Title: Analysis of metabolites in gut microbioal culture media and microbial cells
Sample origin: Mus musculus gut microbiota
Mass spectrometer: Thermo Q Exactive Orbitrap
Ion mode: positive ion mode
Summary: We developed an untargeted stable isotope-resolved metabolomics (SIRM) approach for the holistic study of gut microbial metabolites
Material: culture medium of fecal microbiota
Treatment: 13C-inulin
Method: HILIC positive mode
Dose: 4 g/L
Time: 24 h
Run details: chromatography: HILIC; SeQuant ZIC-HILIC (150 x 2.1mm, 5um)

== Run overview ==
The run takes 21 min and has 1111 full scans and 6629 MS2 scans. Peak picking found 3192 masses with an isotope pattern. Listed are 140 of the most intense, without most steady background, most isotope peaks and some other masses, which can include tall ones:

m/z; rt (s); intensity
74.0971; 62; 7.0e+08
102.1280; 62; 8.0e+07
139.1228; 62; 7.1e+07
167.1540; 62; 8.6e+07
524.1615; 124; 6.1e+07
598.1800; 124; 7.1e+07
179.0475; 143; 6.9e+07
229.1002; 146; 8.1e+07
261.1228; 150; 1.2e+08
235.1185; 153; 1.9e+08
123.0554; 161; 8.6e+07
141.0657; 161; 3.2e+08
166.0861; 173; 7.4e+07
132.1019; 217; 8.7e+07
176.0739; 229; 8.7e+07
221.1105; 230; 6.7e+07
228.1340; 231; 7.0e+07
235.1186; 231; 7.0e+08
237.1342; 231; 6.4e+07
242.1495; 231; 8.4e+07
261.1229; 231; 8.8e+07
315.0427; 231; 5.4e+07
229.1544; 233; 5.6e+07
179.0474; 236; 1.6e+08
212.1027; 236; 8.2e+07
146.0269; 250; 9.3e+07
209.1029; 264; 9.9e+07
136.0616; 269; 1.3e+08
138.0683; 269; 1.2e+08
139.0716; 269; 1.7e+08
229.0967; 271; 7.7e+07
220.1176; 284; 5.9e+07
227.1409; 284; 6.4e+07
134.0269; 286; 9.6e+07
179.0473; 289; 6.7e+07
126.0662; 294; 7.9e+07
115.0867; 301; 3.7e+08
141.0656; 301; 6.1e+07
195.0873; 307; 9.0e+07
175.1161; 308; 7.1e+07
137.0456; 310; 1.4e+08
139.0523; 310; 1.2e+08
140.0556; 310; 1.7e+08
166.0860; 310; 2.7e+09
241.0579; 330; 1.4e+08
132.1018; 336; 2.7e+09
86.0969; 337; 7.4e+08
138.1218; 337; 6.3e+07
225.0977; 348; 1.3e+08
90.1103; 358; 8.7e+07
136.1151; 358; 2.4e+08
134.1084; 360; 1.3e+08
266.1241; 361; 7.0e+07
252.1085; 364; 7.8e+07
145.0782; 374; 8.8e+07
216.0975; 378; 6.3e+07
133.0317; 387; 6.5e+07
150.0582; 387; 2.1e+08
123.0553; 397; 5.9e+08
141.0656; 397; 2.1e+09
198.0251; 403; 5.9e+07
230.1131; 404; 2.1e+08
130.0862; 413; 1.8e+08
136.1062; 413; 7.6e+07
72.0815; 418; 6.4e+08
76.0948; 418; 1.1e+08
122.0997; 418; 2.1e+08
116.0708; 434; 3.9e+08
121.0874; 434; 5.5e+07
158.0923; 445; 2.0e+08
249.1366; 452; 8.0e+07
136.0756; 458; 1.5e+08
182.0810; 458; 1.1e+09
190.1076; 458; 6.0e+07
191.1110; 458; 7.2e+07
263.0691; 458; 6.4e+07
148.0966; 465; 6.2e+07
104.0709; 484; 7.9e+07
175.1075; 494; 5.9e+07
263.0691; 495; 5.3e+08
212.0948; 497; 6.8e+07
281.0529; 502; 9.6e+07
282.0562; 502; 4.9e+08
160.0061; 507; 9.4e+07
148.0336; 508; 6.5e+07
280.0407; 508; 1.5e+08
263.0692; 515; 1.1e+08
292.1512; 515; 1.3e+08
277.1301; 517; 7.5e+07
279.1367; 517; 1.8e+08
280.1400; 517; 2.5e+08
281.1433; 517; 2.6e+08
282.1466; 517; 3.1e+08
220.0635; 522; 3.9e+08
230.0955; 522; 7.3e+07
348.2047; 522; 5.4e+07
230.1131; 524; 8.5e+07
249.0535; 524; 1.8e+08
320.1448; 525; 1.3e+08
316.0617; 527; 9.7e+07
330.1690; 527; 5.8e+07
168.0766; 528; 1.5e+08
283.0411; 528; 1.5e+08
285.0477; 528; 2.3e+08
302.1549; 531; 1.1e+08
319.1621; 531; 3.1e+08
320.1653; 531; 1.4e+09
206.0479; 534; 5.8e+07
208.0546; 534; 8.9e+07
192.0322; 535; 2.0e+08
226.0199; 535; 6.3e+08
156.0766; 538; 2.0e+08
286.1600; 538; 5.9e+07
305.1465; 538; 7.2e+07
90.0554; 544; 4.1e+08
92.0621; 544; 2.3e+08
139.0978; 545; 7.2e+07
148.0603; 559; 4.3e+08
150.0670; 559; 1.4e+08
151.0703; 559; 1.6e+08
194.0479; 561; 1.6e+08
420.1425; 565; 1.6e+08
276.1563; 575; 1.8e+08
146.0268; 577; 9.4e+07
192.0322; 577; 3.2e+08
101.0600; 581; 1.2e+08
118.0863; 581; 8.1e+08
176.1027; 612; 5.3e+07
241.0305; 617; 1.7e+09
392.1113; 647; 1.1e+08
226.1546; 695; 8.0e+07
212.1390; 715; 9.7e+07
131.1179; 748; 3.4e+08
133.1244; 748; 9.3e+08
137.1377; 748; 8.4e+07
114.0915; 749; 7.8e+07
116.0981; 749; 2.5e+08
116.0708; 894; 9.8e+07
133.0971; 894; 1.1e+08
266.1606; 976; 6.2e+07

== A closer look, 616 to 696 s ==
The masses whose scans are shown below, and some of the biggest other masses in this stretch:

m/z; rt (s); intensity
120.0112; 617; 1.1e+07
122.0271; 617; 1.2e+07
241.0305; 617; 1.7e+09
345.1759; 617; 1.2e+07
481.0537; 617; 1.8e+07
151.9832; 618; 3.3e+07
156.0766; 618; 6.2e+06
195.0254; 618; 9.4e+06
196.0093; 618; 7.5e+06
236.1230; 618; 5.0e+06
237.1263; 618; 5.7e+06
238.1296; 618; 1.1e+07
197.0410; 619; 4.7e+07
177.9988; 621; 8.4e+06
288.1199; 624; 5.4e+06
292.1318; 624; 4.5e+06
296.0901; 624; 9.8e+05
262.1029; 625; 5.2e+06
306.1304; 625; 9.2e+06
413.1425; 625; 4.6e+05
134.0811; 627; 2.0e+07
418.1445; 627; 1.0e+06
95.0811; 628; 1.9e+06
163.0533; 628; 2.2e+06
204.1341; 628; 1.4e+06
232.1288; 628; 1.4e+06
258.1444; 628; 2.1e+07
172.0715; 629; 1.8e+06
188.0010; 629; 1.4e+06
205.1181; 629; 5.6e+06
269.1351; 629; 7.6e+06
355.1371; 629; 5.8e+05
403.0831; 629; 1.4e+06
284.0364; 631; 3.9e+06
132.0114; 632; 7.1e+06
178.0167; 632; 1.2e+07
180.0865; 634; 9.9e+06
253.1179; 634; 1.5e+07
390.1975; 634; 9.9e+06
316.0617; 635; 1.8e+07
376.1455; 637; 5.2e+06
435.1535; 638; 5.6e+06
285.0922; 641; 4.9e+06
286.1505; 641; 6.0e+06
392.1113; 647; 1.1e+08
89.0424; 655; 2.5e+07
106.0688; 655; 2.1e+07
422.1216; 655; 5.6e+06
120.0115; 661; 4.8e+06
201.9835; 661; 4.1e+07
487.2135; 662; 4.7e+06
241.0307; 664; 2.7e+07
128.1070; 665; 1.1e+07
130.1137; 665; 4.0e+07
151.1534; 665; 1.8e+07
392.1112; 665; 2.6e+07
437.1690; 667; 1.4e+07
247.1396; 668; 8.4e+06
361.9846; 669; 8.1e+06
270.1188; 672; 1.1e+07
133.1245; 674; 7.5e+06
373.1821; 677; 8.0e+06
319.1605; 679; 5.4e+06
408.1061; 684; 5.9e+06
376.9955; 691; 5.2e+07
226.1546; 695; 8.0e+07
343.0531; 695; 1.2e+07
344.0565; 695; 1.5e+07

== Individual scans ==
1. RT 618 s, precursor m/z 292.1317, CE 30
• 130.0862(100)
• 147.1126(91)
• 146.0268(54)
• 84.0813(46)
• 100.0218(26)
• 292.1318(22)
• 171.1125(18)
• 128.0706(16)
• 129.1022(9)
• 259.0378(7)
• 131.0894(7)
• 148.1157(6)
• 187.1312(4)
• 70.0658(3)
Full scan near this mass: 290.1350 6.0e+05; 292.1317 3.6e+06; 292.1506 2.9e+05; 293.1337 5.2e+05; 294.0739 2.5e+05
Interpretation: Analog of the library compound (NC(CCCCNC(=O)CCC(N)C(=O)O)C(=O)O); mass difference +15.9772, +S -O. Ion C11H22N3O4S+, neutral C11H21N3O4S. Treat the relationship as a lead only.
Fragment ions: m/z 292.1318 C11H22N3O4S+ (precursor); m/z 147.1126 C6H15N2O2+; m/z 146.0268 C5H8NO2S+; m/z 130.0862 C6H12NO2+; m/z 129.1022 C6H13N2O+; m/z 100.0218 C4H6NS+; m/z 84.0813 C5H10N+; m/z 70.0658 C4H8N+

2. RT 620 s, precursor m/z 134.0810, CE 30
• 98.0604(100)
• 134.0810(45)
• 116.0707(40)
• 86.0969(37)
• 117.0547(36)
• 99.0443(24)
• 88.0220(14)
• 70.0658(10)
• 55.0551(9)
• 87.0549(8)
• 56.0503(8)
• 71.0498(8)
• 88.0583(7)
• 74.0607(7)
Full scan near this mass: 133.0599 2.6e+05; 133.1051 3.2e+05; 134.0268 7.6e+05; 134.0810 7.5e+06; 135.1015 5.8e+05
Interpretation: Ion C5H12NO3+, likely [M+H]+ of C5H11NO3; structure open. Likely class: Carboxylic acids and derivatives.
Fragment ions: m/z 134.0810 C5H12NO3+ (precursor); m/z 117.0547 C5H9O3+ (loss of NH3); m/z 116.0707 C5H10NO2+ (loss of H2O); m/z 99.0443 C5H7O2+ (loss of H2O + NH3); m/z 98.0604 C5H8NO+ (loss of 2 H2O); m/z 74.0607 C3H8NO+ (loss of C2H4O2); m/z 71.0498 C4H7O+ (loss of CH5NO2); m/z 70.0658 C4H8N+ (loss of CH2O2 + H2O); m/z 56.0503 C3H6N+ (loss of C2H6O3); m/z 55.0551 C4H7+ (loss of CH5NO3)
Chance of each structure for C5H11NO3 [M+H]+: 5-amino-3-hydroxypentanoic acid, NCCC(O)CC(=O)O: 0.18; 4-amino-4-hydroxy-3-methylbutanoic acid, CC(CC(=O)O)C(N)O: 0.05; something else: 0.77

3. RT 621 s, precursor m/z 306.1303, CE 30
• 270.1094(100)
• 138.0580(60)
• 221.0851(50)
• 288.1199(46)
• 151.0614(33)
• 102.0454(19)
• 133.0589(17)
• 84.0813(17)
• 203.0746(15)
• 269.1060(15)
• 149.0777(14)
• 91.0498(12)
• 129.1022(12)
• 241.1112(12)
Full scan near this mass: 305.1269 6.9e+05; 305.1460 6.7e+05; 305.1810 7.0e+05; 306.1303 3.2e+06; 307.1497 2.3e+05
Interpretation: Precursor loses H2O to 288.1199, 2 H2O to 270.1094. Small ions: 151.0614 C6H7N4O+, 129.1022 C6H13N2O+, 84.0813 C5H10N+.

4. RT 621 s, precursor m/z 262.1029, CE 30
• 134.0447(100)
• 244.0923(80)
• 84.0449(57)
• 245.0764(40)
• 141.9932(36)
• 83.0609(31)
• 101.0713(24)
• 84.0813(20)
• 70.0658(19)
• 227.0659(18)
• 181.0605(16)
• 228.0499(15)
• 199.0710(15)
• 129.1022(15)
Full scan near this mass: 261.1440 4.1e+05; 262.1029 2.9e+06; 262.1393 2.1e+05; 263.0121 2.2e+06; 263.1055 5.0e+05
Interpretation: Ion C9H16N3O6+, likely [M+H]+ of C9H15N3O6; structure open.
Fragment ions: m/z 245.0764 C9H13N2O6+ (loss of NH3); m/z 244.0923 C9H14N3O5+ (loss of H2O); m/z 227.0659 C9H11N2O5+ (loss of H2O + NH3); m/z 199.0710 C8H11N2O4+ (loss of CH5NO2); m/z 181.0605 C8H9N2O3+; m/z 134.0447 C4H8NO4+; m/z 129.1022 C6H13N2O+; m/z 101.0713 C4H9N2O+; m/z 84.0813 C5H10N+; m/z 84.0449 C4H6NO+; m/z 83.0609 C4H7N2+; m/z 70.0658 C4H8N+
Chance of each structure for C9H15N3O6 [M+H]+: Gln-Asp, NC(=O)CCC(N)C(=O)NC(CC(=O)O)C(=O)O: 0.51; aspartylglutamine, NC(=O)CCC(NC(=O)C(N)CC(=O)O)C(=O)O: 0.04; glu-asn, NC(=O)CC(NC(=O)C(N)CCC(=O)O)C(=O)O: 0.03; something else: 0.42

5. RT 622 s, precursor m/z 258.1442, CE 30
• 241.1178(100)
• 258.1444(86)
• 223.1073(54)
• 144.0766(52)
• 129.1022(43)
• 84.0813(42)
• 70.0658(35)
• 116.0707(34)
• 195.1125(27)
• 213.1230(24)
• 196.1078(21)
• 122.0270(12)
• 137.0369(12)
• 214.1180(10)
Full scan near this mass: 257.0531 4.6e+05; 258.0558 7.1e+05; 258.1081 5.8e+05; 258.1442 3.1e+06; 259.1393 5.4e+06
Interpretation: Best ion formula, uncertain: C11H20N3O4+. This scan alone may not settle the call.
Fragment ions: m/z 258.1444 C11H20N3O4+ (precursor); m/z 241.1178 C11H17N2O4+ (loss of NH3); m/z 223.1073 C11H15N2O3+ (loss of H2O + NH3); m/z 214.1180 C9H16N3O3+ (loss of C2H4O); m/z 213.1230 C10H17N2O3+ (loss of CH3NO); m/z 196.1078 C9H14N3O2+ (loss of C2H6O2); m/z 195.1125 C10H15N2O2+ (loss of CH5NO2); m/z 144.0766 C5H10N3O2+; m/z 129.1022 C6H13N2O+; m/z 116.0707 C5H10NO2+; m/z 84.0813 C5H10N+; m/z 70.0658 C4H8N+

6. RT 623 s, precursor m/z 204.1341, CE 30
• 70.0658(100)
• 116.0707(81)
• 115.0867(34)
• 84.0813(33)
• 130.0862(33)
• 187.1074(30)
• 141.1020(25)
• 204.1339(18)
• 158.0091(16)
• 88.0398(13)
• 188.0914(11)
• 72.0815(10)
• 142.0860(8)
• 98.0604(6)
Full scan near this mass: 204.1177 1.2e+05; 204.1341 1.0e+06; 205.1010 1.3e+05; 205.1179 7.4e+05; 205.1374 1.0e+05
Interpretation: Ion C8H18N3O3+, likely [M+H]+ of C8H17N3O3; structure open.
Fragment ions: m/z 204.1339 C8H18N3O3+ (precursor); m/z 187.1074 C8H15N2O3+ (loss of NH3); m/z 142.0860 C7H12NO2+ (loss of CH6N2O); m/z 141.1020 C7H13N2O+ (loss of CH5NO2); m/z 130.0862 C6H12NO2+ (loss of C2H6N2O); m/z 116.0707 C5H10NO2+ (loss of C3H8N2O); m/z 115.0867 C5H11N2O+ (loss of C3H7NO2); m/z 98.0604 C5H8NO+; m/z 88.0398 C3H6NO2+; m/z 84.0813 C5H10N+; m/z 72.0815 C4H10N+; m/z 70.0658 C4H8N+
Chance of each structure for C8H17N3O3 [M+H]+: 2-amino-5-[[(2S)-2-aminopropanoyl]amino]pentanoic acid, CC(N)C(=O)NCCCC(N)C(=O)O: 0.06; 5-amino-2-[[(2S)-2-aminopropanoyl]amino]pentanoic acid, CC(N)C(=O)NC(CCCN)C(=O)O: 0.05; 5-amino-2-(3-aminopropanoylamino)pentanoic acid, NCCCC(NC(=O)CCN)C(=O)O: 0.04; 2-amino-5-(3-aminopropanoylamino)pentanoic acid, NCCC(=O)NCCCC(N)C(=O)O: 0.04; something else: 0.81

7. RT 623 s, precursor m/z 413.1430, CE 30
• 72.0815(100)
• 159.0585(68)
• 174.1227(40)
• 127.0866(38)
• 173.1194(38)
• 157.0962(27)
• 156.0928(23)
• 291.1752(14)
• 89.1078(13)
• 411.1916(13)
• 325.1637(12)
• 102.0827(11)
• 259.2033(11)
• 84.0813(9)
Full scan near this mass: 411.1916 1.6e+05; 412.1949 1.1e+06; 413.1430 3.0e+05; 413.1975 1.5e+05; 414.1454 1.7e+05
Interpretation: Small ions: 127.0866 C6H11N2O+, 89.1078 C4H13N2+, 84.0813 C5H10N+, 72.0815 C4H10N+.

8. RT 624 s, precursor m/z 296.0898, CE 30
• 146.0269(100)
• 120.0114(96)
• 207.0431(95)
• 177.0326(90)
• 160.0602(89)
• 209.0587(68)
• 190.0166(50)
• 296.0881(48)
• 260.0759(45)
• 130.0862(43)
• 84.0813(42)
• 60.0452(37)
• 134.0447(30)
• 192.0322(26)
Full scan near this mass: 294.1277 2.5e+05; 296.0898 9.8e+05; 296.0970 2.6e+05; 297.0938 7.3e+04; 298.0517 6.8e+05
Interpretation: Small ions: 130.0862 C6H12NO2+, 84.0813 C5H10N+.

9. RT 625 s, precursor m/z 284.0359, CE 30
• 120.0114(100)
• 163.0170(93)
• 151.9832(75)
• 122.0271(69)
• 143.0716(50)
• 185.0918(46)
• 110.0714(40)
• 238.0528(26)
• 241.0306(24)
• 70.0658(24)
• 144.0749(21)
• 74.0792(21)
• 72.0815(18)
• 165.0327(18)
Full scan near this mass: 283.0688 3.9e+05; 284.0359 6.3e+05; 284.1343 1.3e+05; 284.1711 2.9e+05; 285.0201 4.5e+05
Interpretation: Ion C7H14N3O5S2+, likely [M+H]+ of C7H13N3O5S2; structure open. Likely class: Carboxylic acids and derivatives.
Fragment ions: m/z 241.0306 C6H13N2O4S2+ (loss of HNCO); m/z 165.0327 C4H9N2O3S+; m/z 163.0170 C4H7N2O3S+; m/z 151.9832 C3H6NO2S2+; m/z 122.0271 C3H8NO2S+; m/z 120.0114 C3H6NO2S+; m/z 110.0714 C5H8N3+; m/z 72.0815 C4H10N+; m/z 70.0658 C4H8N+
Chance of each structure for C7H13N3O5S2 [M+H]+: NC(=O)NC(CSSCC(N)C(=O)O)C(=O)O: 0.26; something else: 0.74

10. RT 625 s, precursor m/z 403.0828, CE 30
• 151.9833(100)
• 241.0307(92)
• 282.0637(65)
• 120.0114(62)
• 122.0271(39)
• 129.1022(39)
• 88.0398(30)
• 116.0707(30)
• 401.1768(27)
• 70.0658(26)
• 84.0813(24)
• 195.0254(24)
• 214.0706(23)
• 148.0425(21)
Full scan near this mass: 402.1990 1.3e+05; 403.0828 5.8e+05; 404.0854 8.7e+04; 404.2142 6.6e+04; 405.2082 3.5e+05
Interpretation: Ion C12H23N2O9S2+, likely [M+H]+ of C12H22N2O9S2; structure open. Likely class: Carboxylic acids and derivatives.
Fragment ions: m/z 282.0637 C9H16NO7S+; m/z 214.0706 C9H12NO5+; m/z 148.0425 C5H10NO2S+; m/z 129.1022 C6H13N2O+; m/z 122.0271 C3H8NO2S+; m/z 120.0114 C3H6NO2S+; m/z 116.0707 C5H10NO2+; m/z 88.0398 C3H6NO2+; m/z 84.0813 C5H10N+; m/z 70.0658 C4H8N+
Chance of each structure for C12H22N2O9S2 [M+H]+: NC(CSSCC(NC(=O)C(O)CC(O)C(O)CO)C(=O)O)C(=O)O (in silico): 0.11; something else: 0.89

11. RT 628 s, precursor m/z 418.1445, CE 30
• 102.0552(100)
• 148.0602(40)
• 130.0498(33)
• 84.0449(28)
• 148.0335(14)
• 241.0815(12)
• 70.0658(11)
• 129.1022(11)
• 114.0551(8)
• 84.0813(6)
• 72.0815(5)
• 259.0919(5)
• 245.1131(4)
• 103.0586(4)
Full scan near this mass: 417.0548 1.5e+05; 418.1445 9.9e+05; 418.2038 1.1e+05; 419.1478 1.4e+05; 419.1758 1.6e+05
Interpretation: Ion C16H24N3O10+, likely [M+H]+ of C16H23N3O10; structure open.
Fragment ions: m/z 259.0919 C10H15N2O6+; m/z 245.1131 C10H17N2O5+; m/z 241.0815 C10H13N2O5+; m/z 148.0602 C5H10NO4+; m/z 130.0498 C5H8NO3+; m/z 129.1022 C6H13N2O+; m/z 114.0551 C5H8NO2+; m/z 102.0552 C4H8NO2+; m/z 84.0813 C5H10N+; m/z 84.0449 C4H6NO+; m/z 72.0815 C4H10N+; m/z 70.0658 C4H8N+

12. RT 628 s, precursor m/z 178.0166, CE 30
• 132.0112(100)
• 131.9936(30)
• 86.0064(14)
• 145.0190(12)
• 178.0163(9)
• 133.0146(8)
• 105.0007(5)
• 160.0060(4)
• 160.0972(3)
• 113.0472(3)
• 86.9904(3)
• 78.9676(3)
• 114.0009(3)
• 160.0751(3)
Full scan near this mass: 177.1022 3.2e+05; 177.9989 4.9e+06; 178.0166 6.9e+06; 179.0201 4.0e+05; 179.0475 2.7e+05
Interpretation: Ion C5H8NO4S+, likely [M+H]+ of C5H7NO4S; structure open. Likely class: Carboxylic acids and derivatives.
Fragment ions: m/z 178.0163 C5H8NO4S+ (precursor); m/z 160.0060 C5H6NO3S+ (loss of H2O); m/z 132.0112 C4H6NO2S+ (loss of CH2O2); m/z 105.0007 C3H5O2S+ (loss of C2H3NO2); m/z 86.0064 C3H4NS+ (loss of C2H4O4)
Chance of each structure for C5H7NO4S [M+H]+: Tidiacic, O=C(O)C1CSC(C(=O)O)N1: 0.38; something else: 0.62

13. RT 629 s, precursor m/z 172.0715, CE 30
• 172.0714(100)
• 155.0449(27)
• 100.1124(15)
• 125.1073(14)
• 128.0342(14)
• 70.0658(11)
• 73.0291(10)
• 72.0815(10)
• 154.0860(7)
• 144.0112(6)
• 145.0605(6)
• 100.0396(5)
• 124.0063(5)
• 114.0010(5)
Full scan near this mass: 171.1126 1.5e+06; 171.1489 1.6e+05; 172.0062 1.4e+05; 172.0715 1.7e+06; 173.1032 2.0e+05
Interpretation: The ion is C6H10N3O3+.
Fragment ions: m/z 172.0714 C6H10N3O3+ (precursor); m/z 155.0449 C6H7N2O3+ (loss of NH3); m/z 145.0605 C5H9N2O3+ (loss of HCN); m/z 128.0342 C5H6NO3+ (loss of CH4N2); m/z 100.0396 C4H6NO2+ (loss of C2H4N2O); m/z 73.0291 C3H5O2+ (loss of C3H5N3O); m/z 72.0815 C4H10N+ (loss of C2N2O3); m/z 70.0658 C4H8N+
Chance of each structure for C6H6N2O3 [M+NH4]+: Acipimox, Cc1cnc(C(=O)O)c[n+]1[O-]: 0.25; something else: 0.75

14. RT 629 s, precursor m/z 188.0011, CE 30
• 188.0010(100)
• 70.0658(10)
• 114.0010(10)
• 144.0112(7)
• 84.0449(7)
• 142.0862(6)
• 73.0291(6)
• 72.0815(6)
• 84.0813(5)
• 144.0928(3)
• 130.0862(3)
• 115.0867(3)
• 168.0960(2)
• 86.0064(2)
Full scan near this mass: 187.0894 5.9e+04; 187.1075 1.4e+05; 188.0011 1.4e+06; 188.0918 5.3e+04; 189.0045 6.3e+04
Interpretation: Best ion formula, uncertain: C6H6NO4S+.

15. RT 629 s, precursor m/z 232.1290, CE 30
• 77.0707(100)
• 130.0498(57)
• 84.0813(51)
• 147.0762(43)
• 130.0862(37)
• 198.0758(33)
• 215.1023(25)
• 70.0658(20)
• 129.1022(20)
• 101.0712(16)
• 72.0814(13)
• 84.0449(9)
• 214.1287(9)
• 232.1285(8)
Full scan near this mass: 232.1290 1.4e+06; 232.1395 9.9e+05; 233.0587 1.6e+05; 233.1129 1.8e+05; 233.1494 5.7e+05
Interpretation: Ion C9H18N3O4+, likely [M+H]+ of C9H17N3O4; structure open. Likely class: Carboxylic acids and derivatives.
Fragment ions: m/z 215.1023 C9H15N2O4+ (loss of NH3); m/z 147.0762 C5H11N2O3+ (loss of C4H7NO); m/z 130.0862 C6H12NO2+; m/z 130.0498 C5H8NO3+; m/z 129.1022 C6H13N2O+; m/z 101.0712 C4H9N2O+; m/z 84.0813 C5H10N+; m/z 84.0449 C4H6NO+; m/z 77.0707 C2H9N2O+; m/z 72.0814 C4H10N+; m/z 70.0658 C4H8N+
Chance of each structure for C9H17N3O4 [M+H]+: 5-amino-2-(4-aminobutanoylamino)-5-oxopentanoic acid, NCCCC(=O)NC(CCC(N)=O)C(=O)O (in silico): 0.12; something else: 0.88

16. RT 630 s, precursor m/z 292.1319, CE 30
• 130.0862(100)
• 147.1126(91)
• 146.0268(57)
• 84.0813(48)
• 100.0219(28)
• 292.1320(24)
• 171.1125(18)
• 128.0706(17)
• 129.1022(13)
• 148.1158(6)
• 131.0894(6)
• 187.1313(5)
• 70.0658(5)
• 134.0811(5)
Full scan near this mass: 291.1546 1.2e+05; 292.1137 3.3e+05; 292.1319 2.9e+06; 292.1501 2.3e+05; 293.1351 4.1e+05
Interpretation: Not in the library, but it fragments like a known compound (NC(CCCCNC(=O)CCC(N)C(=O)O)C(=O)O) offset by +15.9772 = +S -O. Formula C11H21N3O4S, [M+H]+. Treat the relationship as a lead only.
Fragment ions: m/z 292.1320 C11H22N3O4S+ (precursor); m/z 147.1126 C6H15N2O2+; m/z 146.0268 C5H8NO2S+; m/z 130.0862 C6H12NO2+; m/z 129.1022 C6H13N2O+; m/z 100.0219 C4H6NS+; m/z 84.0813 C5H10N+; m/z 70.0658 C4H8N+

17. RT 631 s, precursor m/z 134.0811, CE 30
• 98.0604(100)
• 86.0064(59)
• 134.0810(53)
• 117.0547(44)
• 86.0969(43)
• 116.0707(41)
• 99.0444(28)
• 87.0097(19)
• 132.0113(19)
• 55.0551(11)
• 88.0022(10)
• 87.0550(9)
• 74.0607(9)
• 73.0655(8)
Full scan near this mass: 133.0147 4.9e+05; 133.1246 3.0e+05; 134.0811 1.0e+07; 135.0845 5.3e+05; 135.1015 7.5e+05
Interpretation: Ion C5H12NO3+, likely [M+H]+ of C5H11NO3; structure open. Likely class: Carboxylic acids and derivatives.
Fragment ions: m/z 134.0810 C5H12NO3+ (precursor); m/z 117.0547 C5H9O3+ (loss of NH3); m/z 116.0707 C5H10NO2+ (loss of H2O); m/z 99.0444 C5H7O2+ (loss of H2O + NH3); m/z 98.0604 C5H8NO+ (loss of 2 H2O); m/z 74.0607 C3H8NO+ (loss of C2H4O2); m/z 73.0655 C4H9O+ (loss of CH3NO2); m/z 55.0551 C4H7+ (loss of CH5NO3)
Chance of each structure for C5H11NO3 [M+H]+: 5-amino-3-hydroxypentanoic acid, NCCC(O)CC(=O)O: 0.18; 4-amino-4-hydroxy-3-methylbutanoic acid, CC(CC(=O)O)C(N)O: 0.05; something else: 0.77

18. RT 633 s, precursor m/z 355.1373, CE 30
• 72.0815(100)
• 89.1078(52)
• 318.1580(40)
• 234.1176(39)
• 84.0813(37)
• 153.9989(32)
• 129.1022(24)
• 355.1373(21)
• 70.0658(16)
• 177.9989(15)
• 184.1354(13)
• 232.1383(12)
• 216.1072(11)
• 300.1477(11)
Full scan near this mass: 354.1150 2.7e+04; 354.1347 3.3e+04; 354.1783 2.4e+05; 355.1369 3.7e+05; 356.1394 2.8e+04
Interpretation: Small ions: 129.1022 C6H13N2O+, 89.1078 C4H13N2+, 84.0813 C5H10N+, 72.0815 C4H10N+, 70.0658 C4H8N+.

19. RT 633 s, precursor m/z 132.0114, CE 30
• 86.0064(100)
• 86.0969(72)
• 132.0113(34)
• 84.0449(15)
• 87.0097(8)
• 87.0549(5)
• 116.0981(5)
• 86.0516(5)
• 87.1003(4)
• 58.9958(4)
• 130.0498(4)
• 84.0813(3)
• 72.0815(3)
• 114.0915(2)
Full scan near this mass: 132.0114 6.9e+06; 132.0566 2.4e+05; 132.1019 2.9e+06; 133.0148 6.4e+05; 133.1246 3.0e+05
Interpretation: The ion is C4H6NO2S+. May be an in-source fragment.
Fragment ions: m/z 132.0113 C4H6NO2S+ (precursor); m/z 86.0064 C3H4NS+ (loss of CH2O2); m/z 84.0449 C4H6NO+ (loss of OS)

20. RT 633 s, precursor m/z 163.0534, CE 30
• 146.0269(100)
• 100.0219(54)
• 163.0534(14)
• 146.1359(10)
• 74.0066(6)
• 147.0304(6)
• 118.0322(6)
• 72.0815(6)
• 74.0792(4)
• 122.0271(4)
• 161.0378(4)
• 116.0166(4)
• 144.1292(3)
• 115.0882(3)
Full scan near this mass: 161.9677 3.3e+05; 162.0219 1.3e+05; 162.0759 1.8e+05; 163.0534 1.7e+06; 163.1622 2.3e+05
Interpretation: The ion is C5H11N2O2S+. Likely class: Carboxylic acids and derivatives.
Fragment ions: m/z 163.0534 C5H11N2O2S+ (precursor); m/z 146.0269 C5H8NO2S+ (loss of NH3); m/z 122.0271 C3H8NO2S+ (loss of C2H3N); m/z 118.0322 C4H8NOS+ (loss of CH3NO); m/z 100.0219 C4H6NS+ (loss of CH5NO2); m/z 74.0066 C2H4NS+ (loss of C3H7NO2); m/z 72.0815 C4H10N+ (loss of CHNO2S)
Chance of each structure for C5H10N2O2S [M+H]+: 2-amino-3-(2-iminoethylsulfanyl)propanoic acid, N=CCSCC(N)C(=O)O: 0.18; NCC1NC(C(=O)O)CS1 (in silico): 0.12; something else: 0.70

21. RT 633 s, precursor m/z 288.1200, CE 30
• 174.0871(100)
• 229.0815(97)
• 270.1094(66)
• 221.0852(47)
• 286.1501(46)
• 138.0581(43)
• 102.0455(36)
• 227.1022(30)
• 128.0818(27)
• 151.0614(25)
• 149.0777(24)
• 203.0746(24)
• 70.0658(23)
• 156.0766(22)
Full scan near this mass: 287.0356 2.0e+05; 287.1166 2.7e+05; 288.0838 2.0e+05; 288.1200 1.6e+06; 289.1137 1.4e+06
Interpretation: Precursor loses H2O to 270.1094. Small ions: 174.0871 C6H12N3O3+, 156.0766 C6H10N3O2+, 151.0614 C6H7N4O+, 128.0818 C5H10N3O+, 70.0658 C4H8N+.

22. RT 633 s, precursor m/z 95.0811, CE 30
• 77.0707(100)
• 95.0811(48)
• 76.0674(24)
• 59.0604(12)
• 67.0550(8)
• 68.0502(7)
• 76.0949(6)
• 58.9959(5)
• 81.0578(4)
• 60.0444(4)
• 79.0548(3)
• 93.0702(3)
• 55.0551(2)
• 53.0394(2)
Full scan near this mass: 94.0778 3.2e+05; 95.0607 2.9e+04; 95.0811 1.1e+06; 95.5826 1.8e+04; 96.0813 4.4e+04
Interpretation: Precursor loses H2O to 77.0707, 2 H2O to 59.0604. Small ions: 77.0707 C2H9N2O+.

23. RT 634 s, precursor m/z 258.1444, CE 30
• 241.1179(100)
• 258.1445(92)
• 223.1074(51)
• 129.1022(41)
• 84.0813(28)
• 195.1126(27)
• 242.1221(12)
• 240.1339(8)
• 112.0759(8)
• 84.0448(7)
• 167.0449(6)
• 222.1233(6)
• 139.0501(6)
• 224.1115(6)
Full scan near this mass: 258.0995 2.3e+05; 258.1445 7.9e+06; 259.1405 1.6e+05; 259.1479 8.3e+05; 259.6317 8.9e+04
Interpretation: The ion is C11H20N3O4+.
Fragment ions: m/z 258.1445 C11H20N3O4+ (precursor); m/z 241.1179 C11H17N2O4+ (loss of NH3); m/z 240.1339 C11H18N3O3+ (loss of H2O); m/z 223.1074 C11H15N2O3+ (loss of H2O + NH3); m/z 222.1233 C11H16N3O2+ (loss of 2 H2O); m/z 195.1126 C10H15N2O2+ (loss of CH5NO2); m/z 139.0501 C6H7N2O2+; m/z 129.1022 C6H13N2O+; m/z 112.0759 C6H10NO+; m/z 84.0813 C5H10N+; m/z 84.0448 C4H6NO+

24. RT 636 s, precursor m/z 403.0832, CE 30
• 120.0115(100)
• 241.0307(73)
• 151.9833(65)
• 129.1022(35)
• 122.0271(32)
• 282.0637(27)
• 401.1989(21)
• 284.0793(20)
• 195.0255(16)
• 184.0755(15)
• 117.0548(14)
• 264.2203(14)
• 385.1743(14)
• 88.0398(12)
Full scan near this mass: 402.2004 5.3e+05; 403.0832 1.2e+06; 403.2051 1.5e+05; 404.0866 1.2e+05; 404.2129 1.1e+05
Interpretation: Ion C12H23N2O9S2+, likely [M+H]+ of C12H22N2O9S2; structure open. Likely class: Carboxylic acids and derivatives.
Fragment ions: m/z 284.0793 C9H18NO7S+; m/z 282.0637 C9H16NO7S+; m/z 184.0755 C12H10NO+; m/z 129.1022 C6H13N2O+; m/z 122.0271 C3H8NO2S+; m/z 120.0115 C3H6NO2S+; m/z 117.0548 C5H9O3+; m/z 88.0398 C3H6NO2+
Chance of each structure for C12H22N2O9S2 [M+H]+: NC(CSSCC(NC(=O)C(O)CC(O)C(O)CO)C(=O)O)C(=O)O (in silico): 0.11; something else: 0.89

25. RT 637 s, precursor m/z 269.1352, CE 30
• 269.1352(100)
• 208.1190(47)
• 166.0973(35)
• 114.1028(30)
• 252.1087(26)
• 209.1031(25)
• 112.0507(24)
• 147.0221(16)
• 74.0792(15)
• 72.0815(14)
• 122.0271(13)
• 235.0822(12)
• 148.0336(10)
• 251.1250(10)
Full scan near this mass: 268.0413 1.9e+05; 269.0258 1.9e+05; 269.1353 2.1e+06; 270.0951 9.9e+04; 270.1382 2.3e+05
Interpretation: Ion C10H17N6O3+, likely [M+H]+ of C10H16N6O3; structure open.
Fragment ions: m/z 269.1352 C10H17N6O3+ (precursor); m/z 252.1087 C10H14N5O3+ (loss of NH3); m/z 251.1250 C10H15N6O2+ (loss of H2O); m/z 209.1031 C9H13N4O2+ (loss of CH4N2O); m/z 208.1190 C9H14N5O+ (loss of CH3NO2); m/z 166.0973 C8H12N3O+; m/z 114.1028 C5H12N3+; m/z 112.0507 C4H6N3O+; m/z 72.0815 C4H10N+

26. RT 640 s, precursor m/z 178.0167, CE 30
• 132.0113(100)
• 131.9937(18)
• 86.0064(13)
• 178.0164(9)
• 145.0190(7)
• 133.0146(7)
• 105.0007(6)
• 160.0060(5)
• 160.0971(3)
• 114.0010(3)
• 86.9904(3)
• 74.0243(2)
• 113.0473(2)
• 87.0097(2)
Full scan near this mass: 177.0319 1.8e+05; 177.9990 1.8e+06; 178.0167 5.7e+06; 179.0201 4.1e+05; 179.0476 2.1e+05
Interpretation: The ion is C5H8NO4S+. Likely class: Carboxylic acids and derivatives.
Fragment ions: m/z 178.0164 C5H8NO4S+ (precursor); m/z 160.0060 C5H6NO3S+ (loss of H2O); m/z 132.0113 C4H6NO2S+ (loss of CH2O2); m/z 105.0007 C3H5O2S+ (loss of C2H3NO2); m/z 86.0064 C3H4NS+ (loss of C2H4O4)

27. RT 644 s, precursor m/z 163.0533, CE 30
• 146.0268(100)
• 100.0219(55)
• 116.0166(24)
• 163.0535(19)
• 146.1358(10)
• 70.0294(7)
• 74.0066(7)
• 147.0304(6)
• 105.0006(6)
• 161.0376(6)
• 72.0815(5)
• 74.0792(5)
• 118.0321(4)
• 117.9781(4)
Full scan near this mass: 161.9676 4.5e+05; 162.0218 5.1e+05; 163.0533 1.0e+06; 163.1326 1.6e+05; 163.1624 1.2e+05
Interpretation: The ion is C5H11N2O2S+.
Fragment ions: m/z 163.0535 C5H11N2O2S+ (precursor); m/z 146.0268 C5H8NO2S+ (loss of NH3); m/z 118.0321 C4H8NOS+ (loss of CH3NO); m/z 116.0166 C4H6NOS+ (loss of CH5NO); m/z 105.0006 C3H5O2S+ (loss of C2H6N2); m/z 100.0219 C4H6NS+ (loss of CH5NO2); m/z 74.0066 C2H4NS+ (loss of C3H7NO2); m/z 72.0815 C4H10N+ (loss of CHNO2S); m/z 70.0294 C3H4NO+ (loss of C2H7NOS)
Chance of each structure for C5H10N2O2S [M+H]+: 2-amino-3-(2-iminoethylsulfanyl)propanoic acid, N=CCSCC(N)C(=O)O: 0.18; NCC1NC(C(=O)O)CS1 (in silico): 0.12; something else: 0.70

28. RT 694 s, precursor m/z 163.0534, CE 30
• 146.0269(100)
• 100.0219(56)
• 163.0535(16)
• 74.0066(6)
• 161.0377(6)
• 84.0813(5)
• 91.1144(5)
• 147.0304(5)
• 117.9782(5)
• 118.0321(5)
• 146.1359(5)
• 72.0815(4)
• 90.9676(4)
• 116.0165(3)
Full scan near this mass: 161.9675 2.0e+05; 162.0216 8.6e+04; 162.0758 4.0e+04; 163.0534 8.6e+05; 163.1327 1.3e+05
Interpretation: The ion is C5H11N2O2S+. Likely class: Carboxylic acids and derivatives.
Fragment ions: m/z 163.0535 C5H11N2O2S+ (precursor); m/z 146.0269 C5H8NO2S+ (loss of NH3); m/z 118.0321 C4H8NOS+ (loss of CH3NO); m/z 100.0219 C4H6NS+ (loss of CH5NO2); m/z 84.0813 C5H10N+ (loss of HNO2S); m/z 74.0066 C2H4NS+ (loss of C3H7NO2); m/z 72.0815 C4H10N+ (loss of CHNO2S)
Chance of each structure for C5H10N2O2S [M+H]+: 2-amino-3-(2-iminoethylsulfanyl)propanoic acid, N=CCSCC(N)C(=O)O: 0.18; NCC1NC(C(=O)O)CS1 (in silico): 0.12; something else: 0.70

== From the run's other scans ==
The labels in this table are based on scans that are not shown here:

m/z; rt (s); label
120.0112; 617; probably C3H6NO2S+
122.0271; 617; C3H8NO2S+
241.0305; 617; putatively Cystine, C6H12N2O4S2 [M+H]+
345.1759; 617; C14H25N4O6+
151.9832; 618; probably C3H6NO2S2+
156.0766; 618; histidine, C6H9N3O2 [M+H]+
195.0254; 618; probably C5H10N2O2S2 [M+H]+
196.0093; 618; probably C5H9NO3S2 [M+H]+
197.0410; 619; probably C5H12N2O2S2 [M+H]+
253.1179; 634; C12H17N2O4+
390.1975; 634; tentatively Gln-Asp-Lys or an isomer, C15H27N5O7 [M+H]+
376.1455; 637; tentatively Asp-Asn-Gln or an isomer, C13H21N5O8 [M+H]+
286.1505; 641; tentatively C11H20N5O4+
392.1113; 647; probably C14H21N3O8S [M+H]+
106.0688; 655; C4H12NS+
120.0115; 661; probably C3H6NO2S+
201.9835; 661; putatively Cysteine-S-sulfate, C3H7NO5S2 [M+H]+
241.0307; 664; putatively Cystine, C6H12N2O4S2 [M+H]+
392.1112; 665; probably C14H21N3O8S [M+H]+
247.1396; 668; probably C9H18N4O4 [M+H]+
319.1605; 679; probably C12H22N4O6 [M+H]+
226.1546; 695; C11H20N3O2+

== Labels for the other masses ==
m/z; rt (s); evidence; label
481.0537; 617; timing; probably [2M+H]+ of the molecule that gives 241.0305 (putatively Cystine)
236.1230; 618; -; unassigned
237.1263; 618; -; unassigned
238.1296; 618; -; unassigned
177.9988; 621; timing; probably [M+H-NH3]+ of the molecule that gives 195.0254 (C5H10N2O2S2)
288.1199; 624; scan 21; unassigned
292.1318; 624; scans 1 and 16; probably C11H21N3O4S [M+H]+
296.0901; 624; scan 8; unassigned
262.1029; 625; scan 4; probably C9H15N3O6 [M+H]+
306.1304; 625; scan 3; unassigned
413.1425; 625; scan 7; unassigned
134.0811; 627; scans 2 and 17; probably C5H11NO3 [M+H]+
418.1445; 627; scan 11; probably C16H23N3O10 [M+H]+
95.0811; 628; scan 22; unassigned
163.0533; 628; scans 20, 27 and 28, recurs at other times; C5H11N2O2S+ (perhaps background, or a peak's tail)
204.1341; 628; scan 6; probably C8H17N3O3 [M+H]+
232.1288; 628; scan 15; probably C9H17N3O4 [M+H]+
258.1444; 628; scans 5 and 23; tentatively C11H20N3O4+
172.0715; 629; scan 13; C6H10N3O3+
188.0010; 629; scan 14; tentatively C6H6NO4S+
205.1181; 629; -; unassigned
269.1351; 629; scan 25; probably C10H16N6O3 [M+H]+
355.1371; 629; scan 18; unassigned
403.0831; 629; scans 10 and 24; probably C12H22N2O9S2 [M+H]+
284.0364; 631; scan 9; probably C7H13N3O5S2 [M+H]+
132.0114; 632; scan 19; probably C4H6NO2S+
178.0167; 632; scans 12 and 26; probably C5H7NO4S [M+H]+
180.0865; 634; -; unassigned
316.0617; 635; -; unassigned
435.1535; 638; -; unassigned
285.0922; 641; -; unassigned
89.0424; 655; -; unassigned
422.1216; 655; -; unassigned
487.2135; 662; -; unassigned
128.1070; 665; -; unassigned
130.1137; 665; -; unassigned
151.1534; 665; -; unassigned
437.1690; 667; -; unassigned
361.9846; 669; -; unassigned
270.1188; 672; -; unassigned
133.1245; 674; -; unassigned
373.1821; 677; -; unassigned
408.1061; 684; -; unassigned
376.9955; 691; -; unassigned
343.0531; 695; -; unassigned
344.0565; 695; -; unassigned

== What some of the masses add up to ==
- At 617 s, 2 masses probably come from one molecule, putatively Cystine (C6H12N2O4S2): 241.0305 [M+H]+ and 481.0537 [2M+H]+.
- At 618 s, 2 masses probably come from one molecule, C5H10N2O2S2: 195.0254 [M+H]+ and 177.9988 [M+H-NH3]+.